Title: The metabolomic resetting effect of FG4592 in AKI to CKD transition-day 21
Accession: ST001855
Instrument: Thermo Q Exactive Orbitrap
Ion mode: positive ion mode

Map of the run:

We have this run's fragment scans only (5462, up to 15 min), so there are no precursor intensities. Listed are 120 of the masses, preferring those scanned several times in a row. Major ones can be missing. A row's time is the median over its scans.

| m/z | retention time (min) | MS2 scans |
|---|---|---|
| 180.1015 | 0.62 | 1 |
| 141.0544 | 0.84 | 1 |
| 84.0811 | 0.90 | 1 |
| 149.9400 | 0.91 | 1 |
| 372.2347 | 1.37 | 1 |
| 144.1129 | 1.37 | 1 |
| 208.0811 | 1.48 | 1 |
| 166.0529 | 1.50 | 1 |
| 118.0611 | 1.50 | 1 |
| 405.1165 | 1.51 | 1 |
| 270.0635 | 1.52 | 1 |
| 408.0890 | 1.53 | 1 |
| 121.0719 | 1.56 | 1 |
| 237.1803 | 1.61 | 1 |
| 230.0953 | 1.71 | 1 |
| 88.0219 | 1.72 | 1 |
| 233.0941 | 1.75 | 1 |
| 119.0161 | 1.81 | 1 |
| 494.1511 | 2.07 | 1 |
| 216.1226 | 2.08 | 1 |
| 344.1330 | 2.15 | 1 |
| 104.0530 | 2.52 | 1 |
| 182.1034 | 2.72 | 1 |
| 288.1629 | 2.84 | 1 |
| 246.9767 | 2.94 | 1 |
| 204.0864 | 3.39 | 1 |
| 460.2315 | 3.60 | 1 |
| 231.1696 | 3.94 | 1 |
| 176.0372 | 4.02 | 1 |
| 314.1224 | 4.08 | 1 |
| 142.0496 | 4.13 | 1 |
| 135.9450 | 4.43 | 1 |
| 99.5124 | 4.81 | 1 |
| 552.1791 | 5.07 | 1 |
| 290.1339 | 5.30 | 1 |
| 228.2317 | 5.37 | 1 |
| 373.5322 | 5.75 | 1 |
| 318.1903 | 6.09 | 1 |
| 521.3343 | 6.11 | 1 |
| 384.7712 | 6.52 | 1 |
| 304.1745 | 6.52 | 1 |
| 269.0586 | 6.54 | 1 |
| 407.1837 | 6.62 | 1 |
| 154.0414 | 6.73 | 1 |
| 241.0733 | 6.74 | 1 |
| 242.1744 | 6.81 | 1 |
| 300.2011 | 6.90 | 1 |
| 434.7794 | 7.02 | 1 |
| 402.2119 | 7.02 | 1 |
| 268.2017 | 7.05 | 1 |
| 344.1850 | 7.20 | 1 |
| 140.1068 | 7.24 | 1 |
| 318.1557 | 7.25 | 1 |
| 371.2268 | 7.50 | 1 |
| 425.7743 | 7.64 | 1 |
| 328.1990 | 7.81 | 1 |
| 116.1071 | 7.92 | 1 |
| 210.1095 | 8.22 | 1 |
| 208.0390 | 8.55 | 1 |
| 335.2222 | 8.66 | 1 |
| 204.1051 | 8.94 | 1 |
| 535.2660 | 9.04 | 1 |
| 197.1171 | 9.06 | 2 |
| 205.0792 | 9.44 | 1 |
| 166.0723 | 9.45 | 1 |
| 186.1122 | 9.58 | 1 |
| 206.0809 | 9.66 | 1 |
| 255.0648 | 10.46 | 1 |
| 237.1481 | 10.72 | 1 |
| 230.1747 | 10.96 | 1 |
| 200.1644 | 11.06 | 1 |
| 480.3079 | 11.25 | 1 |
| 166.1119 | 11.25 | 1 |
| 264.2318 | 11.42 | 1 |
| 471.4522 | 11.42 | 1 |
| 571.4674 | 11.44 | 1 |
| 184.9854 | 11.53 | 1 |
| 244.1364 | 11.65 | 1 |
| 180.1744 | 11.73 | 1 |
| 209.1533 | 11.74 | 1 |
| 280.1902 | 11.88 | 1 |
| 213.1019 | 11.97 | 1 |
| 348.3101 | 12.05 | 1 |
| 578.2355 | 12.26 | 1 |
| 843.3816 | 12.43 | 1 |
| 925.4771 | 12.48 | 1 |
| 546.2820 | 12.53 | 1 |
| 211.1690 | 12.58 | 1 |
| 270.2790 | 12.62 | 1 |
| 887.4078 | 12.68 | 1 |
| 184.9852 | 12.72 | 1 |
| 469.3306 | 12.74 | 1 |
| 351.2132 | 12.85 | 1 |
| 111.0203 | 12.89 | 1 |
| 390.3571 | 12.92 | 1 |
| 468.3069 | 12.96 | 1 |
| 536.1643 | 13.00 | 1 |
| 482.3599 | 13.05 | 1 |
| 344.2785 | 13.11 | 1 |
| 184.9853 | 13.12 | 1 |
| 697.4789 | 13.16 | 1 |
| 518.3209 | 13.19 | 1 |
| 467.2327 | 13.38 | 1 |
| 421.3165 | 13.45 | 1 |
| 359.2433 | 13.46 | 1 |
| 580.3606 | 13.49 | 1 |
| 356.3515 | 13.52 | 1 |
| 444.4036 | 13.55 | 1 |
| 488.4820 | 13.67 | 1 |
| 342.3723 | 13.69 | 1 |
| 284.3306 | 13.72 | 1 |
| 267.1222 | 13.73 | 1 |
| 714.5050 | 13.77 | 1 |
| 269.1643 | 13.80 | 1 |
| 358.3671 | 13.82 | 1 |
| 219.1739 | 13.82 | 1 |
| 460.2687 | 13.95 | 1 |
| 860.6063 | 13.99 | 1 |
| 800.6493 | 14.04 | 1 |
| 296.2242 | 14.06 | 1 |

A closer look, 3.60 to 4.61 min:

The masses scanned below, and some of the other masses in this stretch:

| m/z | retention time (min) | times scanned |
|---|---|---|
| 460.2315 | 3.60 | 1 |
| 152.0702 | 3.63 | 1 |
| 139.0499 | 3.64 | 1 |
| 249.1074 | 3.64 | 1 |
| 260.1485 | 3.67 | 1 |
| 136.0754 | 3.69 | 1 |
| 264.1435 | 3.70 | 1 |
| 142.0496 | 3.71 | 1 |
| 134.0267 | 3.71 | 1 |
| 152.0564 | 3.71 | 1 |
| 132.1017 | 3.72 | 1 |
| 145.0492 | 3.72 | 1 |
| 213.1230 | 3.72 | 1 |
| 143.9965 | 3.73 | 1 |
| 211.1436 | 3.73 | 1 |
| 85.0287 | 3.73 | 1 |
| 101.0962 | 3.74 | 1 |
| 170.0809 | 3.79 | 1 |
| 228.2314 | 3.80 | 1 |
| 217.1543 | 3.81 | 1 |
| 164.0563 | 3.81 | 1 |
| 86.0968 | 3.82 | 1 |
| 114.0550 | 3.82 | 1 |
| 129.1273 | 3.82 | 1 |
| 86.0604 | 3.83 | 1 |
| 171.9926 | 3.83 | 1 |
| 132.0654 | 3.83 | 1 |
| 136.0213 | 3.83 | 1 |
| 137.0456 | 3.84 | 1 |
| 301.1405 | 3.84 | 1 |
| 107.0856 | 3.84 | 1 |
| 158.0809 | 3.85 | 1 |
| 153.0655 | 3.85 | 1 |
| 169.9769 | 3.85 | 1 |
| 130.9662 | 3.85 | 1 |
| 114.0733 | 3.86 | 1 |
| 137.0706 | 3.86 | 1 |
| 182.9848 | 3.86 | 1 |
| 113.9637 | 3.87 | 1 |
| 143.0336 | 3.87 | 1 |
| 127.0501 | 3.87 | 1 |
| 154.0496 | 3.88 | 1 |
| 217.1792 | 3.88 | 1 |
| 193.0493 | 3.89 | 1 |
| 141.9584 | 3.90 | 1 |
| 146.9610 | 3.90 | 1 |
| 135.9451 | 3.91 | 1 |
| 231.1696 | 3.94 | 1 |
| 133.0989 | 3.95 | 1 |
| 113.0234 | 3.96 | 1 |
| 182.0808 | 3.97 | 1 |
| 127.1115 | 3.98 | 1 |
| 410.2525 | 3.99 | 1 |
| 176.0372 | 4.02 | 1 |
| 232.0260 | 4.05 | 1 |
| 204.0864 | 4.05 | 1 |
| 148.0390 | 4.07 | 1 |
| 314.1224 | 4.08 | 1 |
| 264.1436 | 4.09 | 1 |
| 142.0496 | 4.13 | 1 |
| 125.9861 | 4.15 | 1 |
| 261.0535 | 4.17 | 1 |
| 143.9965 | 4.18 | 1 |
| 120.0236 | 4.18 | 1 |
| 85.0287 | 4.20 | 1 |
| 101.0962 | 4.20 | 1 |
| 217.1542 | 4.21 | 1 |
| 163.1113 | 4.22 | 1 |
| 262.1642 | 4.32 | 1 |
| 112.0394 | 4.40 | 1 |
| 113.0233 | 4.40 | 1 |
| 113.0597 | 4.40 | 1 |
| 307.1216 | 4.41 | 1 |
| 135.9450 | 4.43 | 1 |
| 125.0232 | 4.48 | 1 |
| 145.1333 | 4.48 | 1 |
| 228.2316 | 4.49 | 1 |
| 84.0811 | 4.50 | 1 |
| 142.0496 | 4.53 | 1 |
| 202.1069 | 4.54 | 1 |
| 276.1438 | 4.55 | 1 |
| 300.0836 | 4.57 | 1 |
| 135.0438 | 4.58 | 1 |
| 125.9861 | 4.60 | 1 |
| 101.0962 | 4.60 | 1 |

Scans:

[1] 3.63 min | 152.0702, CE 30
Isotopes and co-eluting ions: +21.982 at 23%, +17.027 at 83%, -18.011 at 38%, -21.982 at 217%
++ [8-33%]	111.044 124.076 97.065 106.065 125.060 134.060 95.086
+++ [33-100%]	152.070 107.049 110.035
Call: Composition C8H10NO2+; not identified further.
Ranked candidates:
- 0.07 Norepinephrine, NCC(O)c1ccc(O)c(O)c1 as [M+H-H2O]+
- 0.05 1,2,3,6-Tetrahydrophthalimide, O=C1NC(=O)C2CC=CCC12 as [M+H]+
- 0.03 4,5,6,7-tetrahydroisoindole-1,3-dione, O=C1NC(=O)C2=C1CCCC2 as [M+H]+
- 0.85 not listed
Assigned peaks:
- 97.065: C6H9O+ (loss of C2HNO)
- 106.065: C7H8N+ (loss of CH2O2)
- 107.049: C7H7O+ (loss of CH3NO)
- 111.044: C6H7O2+ (loss of C2H3N)
- 124.076: C7H10NO+ (loss of CO)
- 125.060: C7H9O2+ (loss of HCN)
- 134.060: C8H8NO+ (loss of H2O)
- 152.070: C8H10NO2+ precursor

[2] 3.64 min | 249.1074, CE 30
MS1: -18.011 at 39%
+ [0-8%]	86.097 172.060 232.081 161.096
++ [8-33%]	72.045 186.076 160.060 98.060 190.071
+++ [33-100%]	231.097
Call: C9H17N2O6+; most likely C9H16N2O6 as [M+H]+. No structure assigned.
Assigned peaks:
- 72.045: C3H6NO+
- 86.097: C5H12N+
- 98.060: C5H8NO+
- 160.060: C6H10NO4+ (loss of C3H7NO2)
- 172.060: C7H10NO4+ (loss of C2H7NO2)
- 186.076: C8H12NO4+ (loss of CH5NO2)
- 190.071: C7H12NO5+ (loss of C2H5NO)
- 231.097: C9H15N2O5+ (loss of H2O)
- 232.081: C9H14NO6+ (loss of NH3)

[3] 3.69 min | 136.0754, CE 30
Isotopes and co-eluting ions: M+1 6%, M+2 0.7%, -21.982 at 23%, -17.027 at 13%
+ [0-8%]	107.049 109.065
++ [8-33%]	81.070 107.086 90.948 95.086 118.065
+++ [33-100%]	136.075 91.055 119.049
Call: Composition C8H10NO+; not identified further.
Assigned peaks:
- 81.070: C6H9+ (loss of C2HNO)
- 91.055: C7H7+ (loss of CH3NO)
- 107.049: C7H7O+ (loss of CH3N)
- 109.065: C7H9O+ (loss of HCN)
- 118.065: C8H8N+ (loss of H2O)
- 119.049: C8H7O+ (loss of NH3)
- 136.075: C8H10NO+ precursor

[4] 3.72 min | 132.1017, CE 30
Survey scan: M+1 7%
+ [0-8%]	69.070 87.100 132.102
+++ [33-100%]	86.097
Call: C6H14NO2+; most likely C6H13NO2 as [M+H]+. No structure assigned. Likely class: Carboxylic acids and derivatives.
Ranked candidates for C6H13NO2 [M+H]+:
- 0.42 Isoleucine, CCC(C)C(N)C(=O)O
- 0.58 not listed
Assigned peaks:
- 69.070: C5H9+ (loss of CH5NO2)
- 86.097: C5H12N+ (loss of CH2O2)
- 132.102: C6H14NO2+ precursor

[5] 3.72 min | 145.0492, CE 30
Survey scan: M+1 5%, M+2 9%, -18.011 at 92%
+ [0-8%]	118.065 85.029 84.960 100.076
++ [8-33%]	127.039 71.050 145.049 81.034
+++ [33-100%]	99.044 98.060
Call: Composition C6H9O4+; not identified further.
Assigned peaks:
- 71.050: C4H7O+ (loss of C2H2O3)
- 81.034: C5H5O+ (loss of CH2O2 + H2O)
- 85.029: C4H5O2+ (loss of C2H4O2)
- 99.044: C5H7O2+ (loss of CH2O2)
- 127.039: C6H7O3+ (loss of H2O)
- 145.049: C6H9O4+ precursor

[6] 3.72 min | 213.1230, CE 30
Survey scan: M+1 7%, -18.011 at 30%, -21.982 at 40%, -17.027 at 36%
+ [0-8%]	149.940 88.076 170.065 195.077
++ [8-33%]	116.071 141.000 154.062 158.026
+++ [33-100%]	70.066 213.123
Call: C10H17N2O3+; most likely C10H16N2O3 as [M+H]+. No structure assigned.
Ranked candidates for C10H16N2O3 [M+H]+:
- 0.24 Pro-Pro, O=C(O)C1CCCN1C(=O)C1CCCN1
- 0.06 1-(2-aminopent-4-enoyl)pyrrolidine-2-carboxylic acid, C=CCC(N)C(=O)N1CCCC1C(=O)O
- 0.70 not listed
Assigned peaks:
- 70.066: C4H8N+
- 88.076: C4H10NO+
- 116.071: C5H10NO2+ (loss of C5H7NO)
- 154.062: C8H10O3+•
- 213.123: C10H17N2O3+ precursor

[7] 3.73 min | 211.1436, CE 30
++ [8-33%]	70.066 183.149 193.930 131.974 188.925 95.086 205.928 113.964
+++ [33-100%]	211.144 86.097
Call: Composition C11H19N2O2+; not identified further.
Assigned peaks:
- 70.066: C4H8N+
- 86.097: C5H12N+
- 95.086: C7H11+
- 183.149: C10H19N2O+ (loss of CO)
- 211.144: C11H19N2O2+ precursor

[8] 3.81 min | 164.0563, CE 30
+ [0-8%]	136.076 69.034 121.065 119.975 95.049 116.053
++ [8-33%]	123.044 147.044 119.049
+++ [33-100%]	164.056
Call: Low-mass fragments fit 123.044 C7H7O2+, 95.049 C6H7O+. The spectrum may be mixed.

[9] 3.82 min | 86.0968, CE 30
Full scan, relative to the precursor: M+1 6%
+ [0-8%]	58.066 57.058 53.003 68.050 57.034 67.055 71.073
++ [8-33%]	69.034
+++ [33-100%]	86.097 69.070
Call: Losses from the precursor: NH3 to 69.070, C2H4 to 58.066. Low-mass fragments fit 69.070 C5H9+.

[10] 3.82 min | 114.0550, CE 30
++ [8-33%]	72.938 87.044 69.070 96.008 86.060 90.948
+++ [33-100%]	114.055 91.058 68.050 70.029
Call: C5H8NO2+; most likely C5H7NO2 as [M+H]+. No structure assigned. The spectrum may be mixed.
Assigned peaks:
- 68.050: C4H6N+ (loss of CH2O2)
- 70.029: C3H4NO+ (loss of C2H4O)
- 86.060: C4H8NO+ (loss of CO)
- 87.044: C4H7O2+ (loss of HCN)
- 114.055: C5H8NO2+ precursor

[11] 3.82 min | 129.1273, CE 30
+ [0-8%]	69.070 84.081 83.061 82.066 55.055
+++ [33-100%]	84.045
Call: Ion formula probably C8H17O+. Another ion of the same compound would help confirm this. Some main peaks are unassigned, so the spectrum may be mixed. The spectrum may be mixed.

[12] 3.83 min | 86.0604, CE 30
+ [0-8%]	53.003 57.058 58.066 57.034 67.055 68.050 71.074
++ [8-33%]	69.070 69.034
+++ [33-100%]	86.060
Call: Losses from the precursor: NH3 to 69.034. Low-mass fragments fit 69.034 C4H5O+, 68.050 C4H6N+. The spectrum may be mixed.

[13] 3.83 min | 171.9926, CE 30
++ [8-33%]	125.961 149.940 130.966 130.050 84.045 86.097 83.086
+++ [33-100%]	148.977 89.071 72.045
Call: Unassigned. The spectrum may be mixed.

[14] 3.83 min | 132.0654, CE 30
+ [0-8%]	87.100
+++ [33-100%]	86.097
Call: Ion formula probably C5H10NO3+. Some main peaks are unassigned, so the spectrum may be mixed. The spectrum may be mixed.

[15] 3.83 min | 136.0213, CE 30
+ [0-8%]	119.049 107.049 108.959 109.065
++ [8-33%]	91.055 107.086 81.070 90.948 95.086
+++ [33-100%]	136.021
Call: No confident match or formula. The spectrum may be mixed.

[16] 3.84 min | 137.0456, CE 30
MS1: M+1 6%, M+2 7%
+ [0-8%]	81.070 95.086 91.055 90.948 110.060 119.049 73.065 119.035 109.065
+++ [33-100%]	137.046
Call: Composition C5H5N4O+; not identified further.

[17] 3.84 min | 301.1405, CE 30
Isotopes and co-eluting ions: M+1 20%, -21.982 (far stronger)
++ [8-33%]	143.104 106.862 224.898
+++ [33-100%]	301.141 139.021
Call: Composition C16H22NaO4+; not identified further. Another ion of the same compound would help confirm this.

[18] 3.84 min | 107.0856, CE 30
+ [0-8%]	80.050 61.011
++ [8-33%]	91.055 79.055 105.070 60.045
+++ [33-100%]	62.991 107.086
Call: Composition C8H11+; not identified further. The spectrum may be mixed.

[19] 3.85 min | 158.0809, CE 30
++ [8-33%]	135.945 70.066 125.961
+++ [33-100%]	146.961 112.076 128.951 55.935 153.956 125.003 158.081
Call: C7H12NO3+; most likely C7H11NO3 as [M+H]+. No structure assigned. Some main peaks are unassigned, so the spectrum may be mixed. The spectrum may be mixed.

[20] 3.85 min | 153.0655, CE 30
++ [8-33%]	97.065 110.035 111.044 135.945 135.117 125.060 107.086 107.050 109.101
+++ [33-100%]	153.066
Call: C7H9N2O2+; most likely C7H8N2O2 as [M+H]+. No structure assigned. The spectrum may be mixed.

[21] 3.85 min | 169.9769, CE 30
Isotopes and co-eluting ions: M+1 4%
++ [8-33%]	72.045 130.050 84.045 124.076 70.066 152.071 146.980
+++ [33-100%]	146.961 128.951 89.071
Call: Probably not a sample metabolite as such: iron adduct ion, FeC4H6N2O2+.

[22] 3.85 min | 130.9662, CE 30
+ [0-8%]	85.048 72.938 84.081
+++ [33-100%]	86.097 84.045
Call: No annotation. The spectrum may be mixed.

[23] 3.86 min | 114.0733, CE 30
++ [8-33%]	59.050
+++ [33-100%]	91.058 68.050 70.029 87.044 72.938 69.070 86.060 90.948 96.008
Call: No confident match or formula. The spectrum may be mixed.

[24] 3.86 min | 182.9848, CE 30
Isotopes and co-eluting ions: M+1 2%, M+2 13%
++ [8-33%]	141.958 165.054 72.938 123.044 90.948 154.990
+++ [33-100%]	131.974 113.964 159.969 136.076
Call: Losses from the precursor: CO to 154.990.

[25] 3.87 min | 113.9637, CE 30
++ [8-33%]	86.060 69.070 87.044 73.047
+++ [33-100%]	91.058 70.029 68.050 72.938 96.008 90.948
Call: Unknown. The spectrum may be mixed.

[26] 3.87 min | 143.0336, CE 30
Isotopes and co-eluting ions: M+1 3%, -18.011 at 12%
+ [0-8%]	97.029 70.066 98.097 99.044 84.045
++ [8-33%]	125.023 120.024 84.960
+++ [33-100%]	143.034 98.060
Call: Losses from the precursor: H2O to 125.023, CO2 to 99.044, CH2O2 to 97.029. Low-mass fragments fit 125.023 C6H5O3+, 99.044 C5H7O2+, 97.029 C5H5O2+.

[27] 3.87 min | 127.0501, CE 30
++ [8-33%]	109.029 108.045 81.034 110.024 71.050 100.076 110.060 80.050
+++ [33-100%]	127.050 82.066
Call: C5H7N2O2+; most likely C5H6N2O2 as [M+H]+. No structure assigned. The spectrum may be mixed.

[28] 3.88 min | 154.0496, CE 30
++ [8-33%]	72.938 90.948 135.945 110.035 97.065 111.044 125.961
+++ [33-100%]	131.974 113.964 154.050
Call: C7H8NO3+; most likely C7H7NO3 as [M+H]+. No structure assigned. The spectrum may be mixed.

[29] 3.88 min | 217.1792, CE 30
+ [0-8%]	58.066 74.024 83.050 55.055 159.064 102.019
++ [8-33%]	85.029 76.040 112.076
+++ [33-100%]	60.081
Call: Composition C12H25O3+; not identified further. This scan alone may not settle the call. The spectrum may be mixed.

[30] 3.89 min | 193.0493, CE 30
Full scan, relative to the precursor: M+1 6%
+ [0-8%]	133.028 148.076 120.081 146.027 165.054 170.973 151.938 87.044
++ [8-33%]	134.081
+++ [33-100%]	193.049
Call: Losses from the precursor: CO to 165.054, C2H4O2 to 133.028. Low-mass fragments fit 87.044 C4H7O2+.

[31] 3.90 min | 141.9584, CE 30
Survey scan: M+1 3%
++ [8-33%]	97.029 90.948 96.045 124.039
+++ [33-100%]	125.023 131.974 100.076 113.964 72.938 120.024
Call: Losses from the precursor: CO to 113.964.

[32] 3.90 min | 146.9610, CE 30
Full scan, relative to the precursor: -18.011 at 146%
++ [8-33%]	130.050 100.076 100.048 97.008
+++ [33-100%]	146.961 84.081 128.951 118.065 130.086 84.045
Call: Losses from the precursor: H2O to 128.951.

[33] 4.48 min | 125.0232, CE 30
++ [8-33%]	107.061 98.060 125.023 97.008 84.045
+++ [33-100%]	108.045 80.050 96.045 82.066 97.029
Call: Ion formula probably C6H5O3+. This spectrum alone may not be enough to confirm it. The spectrum may be mixed.

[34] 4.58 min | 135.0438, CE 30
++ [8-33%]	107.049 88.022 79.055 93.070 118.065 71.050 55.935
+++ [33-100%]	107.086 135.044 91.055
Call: Ion formula probably C8H7O2+. The spectrum may be mixed.

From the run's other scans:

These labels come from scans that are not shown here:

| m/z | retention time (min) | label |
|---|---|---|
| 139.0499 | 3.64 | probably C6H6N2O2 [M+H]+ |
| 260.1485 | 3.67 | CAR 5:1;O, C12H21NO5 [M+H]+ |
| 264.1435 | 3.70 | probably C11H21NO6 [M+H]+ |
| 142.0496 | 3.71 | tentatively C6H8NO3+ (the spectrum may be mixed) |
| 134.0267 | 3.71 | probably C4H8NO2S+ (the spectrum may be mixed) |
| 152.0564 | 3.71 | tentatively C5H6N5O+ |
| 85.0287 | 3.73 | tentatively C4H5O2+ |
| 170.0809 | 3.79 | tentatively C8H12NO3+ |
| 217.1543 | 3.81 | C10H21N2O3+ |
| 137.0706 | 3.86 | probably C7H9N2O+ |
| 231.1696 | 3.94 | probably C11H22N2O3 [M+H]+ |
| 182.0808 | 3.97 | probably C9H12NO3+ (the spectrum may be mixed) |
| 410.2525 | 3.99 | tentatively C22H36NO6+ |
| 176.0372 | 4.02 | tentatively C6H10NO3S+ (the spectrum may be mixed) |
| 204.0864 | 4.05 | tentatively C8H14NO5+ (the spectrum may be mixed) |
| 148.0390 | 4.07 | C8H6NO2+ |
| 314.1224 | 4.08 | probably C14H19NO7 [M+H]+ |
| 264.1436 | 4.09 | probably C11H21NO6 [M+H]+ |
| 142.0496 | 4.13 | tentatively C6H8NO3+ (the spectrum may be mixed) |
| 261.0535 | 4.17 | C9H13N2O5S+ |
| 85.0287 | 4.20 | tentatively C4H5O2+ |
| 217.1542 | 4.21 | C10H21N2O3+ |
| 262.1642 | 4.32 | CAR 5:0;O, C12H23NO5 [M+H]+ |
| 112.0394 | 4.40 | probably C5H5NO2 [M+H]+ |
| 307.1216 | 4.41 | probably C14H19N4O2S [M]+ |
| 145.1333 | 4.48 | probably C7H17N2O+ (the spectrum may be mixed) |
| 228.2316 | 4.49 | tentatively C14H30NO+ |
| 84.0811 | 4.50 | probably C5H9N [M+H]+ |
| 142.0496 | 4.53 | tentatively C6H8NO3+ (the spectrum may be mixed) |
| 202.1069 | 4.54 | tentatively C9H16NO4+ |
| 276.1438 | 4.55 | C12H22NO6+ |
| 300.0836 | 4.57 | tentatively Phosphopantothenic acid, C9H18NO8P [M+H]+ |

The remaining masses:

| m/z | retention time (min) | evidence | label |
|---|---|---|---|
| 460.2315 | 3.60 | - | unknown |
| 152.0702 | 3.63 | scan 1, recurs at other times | C8H10NO2+ (perhaps background, or a peak's tail) |
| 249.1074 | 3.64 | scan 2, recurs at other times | probably C9H16N2O6 [M+H]+ (perhaps background, or a peak's tail) |
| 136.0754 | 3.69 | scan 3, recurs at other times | C8H10NO+ (perhaps background, or a peak's tail) |
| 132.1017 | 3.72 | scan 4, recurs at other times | probably C6H13NO2 [M+H]+ (perhaps background, or a peak's tail) |
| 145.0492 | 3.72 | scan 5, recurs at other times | C6H9O4+ (perhaps background, or a peak's tail) |
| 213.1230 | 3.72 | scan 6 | probably C10H16N2O3 [M+H]+ |
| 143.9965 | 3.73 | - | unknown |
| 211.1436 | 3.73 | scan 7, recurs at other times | C11H19N2O2+ (perhaps background, or a peak's tail) |
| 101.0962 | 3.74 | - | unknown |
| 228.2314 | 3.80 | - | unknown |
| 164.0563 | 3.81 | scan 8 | unknown |
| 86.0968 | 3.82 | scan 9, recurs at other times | unknown (perhaps background, or a peak's tail) |
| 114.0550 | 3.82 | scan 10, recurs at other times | probably C5H7NO2 [M+H]+ (the spectrum may be mixed) (perhaps background, or a peak's tail) |
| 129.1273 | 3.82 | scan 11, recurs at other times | tentatively C8H17O+ (the spectrum may be mixed) (perhaps background, or a peak's tail) |
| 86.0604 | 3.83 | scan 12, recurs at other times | unknown (perhaps background, or a peak's tail) |
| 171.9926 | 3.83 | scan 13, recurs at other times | unknown (perhaps background, or a peak's tail) |
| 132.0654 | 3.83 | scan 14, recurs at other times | tentatively C5H10NO3+ (the spectrum may be mixed) (perhaps background, or a peak's tail) |
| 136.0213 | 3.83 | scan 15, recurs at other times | unknown (perhaps background, or a peak's tail) |
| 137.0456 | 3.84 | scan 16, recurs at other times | probably C5H5N4O+ (perhaps background, or a peak's tail) |
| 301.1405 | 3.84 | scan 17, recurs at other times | probably C16H22NaO4+ (perhaps background, or a peak's tail) |
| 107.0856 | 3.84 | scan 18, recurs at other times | probably C8H11+ (the spectrum may be mixed) (perhaps background, or a peak's tail) |
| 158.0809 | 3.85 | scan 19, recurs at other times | probably C7H11NO3 [M+H]+ (the spectrum may be mixed) (perhaps background, or a peak's tail) |
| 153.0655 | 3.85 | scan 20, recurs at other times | probably C7H8N2O2 [M+H]+ (the spectrum may be mixed) (perhaps background, or a peak's tail) |
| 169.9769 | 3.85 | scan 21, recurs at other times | probably an iron adduct ion (perhaps background, or a peak's tail) |
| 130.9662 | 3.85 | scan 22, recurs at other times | unknown (perhaps background, or a peak's tail) |
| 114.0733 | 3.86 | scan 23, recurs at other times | unknown (perhaps background, or a peak's tail) |
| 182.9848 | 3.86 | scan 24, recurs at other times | unknown (perhaps background, or a peak's tail) |
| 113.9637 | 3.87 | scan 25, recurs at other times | unknown (perhaps background, or a peak's tail) |
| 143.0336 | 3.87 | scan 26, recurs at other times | unknown (perhaps background, or a peak's tail) |
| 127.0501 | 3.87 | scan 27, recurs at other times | probably C5H6N2O2 [M+H]+ (the spectrum may be mixed) (perhaps background, or a peak's tail) |
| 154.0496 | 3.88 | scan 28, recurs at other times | probably C7H7NO3 [M+H]+ (the spectrum may be mixed) (perhaps background, or a peak's tail) |
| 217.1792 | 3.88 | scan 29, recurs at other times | probably C12H25O3+ (the spectrum may be mixed) (perhaps background, or a peak's tail) |
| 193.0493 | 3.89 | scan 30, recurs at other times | unknown (perhaps background, or a peak's tail) |
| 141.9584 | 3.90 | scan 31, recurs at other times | unknown (perhaps background, or a peak's tail) |
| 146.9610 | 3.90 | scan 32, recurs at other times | unknown (perhaps background, or a peak's tail) |
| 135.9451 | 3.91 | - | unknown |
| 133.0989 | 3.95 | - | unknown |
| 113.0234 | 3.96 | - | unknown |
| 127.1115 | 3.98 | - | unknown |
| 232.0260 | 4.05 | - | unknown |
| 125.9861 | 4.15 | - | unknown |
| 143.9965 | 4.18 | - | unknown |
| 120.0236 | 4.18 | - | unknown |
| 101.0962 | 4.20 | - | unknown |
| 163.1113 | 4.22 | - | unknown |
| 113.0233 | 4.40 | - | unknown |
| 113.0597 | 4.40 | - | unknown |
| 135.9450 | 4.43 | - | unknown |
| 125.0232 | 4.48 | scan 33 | tentatively C6H5O3+ (the spectrum may be mixed) |
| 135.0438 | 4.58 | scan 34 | tentatively C8H7O2+ (the spectrum may be mixed) |
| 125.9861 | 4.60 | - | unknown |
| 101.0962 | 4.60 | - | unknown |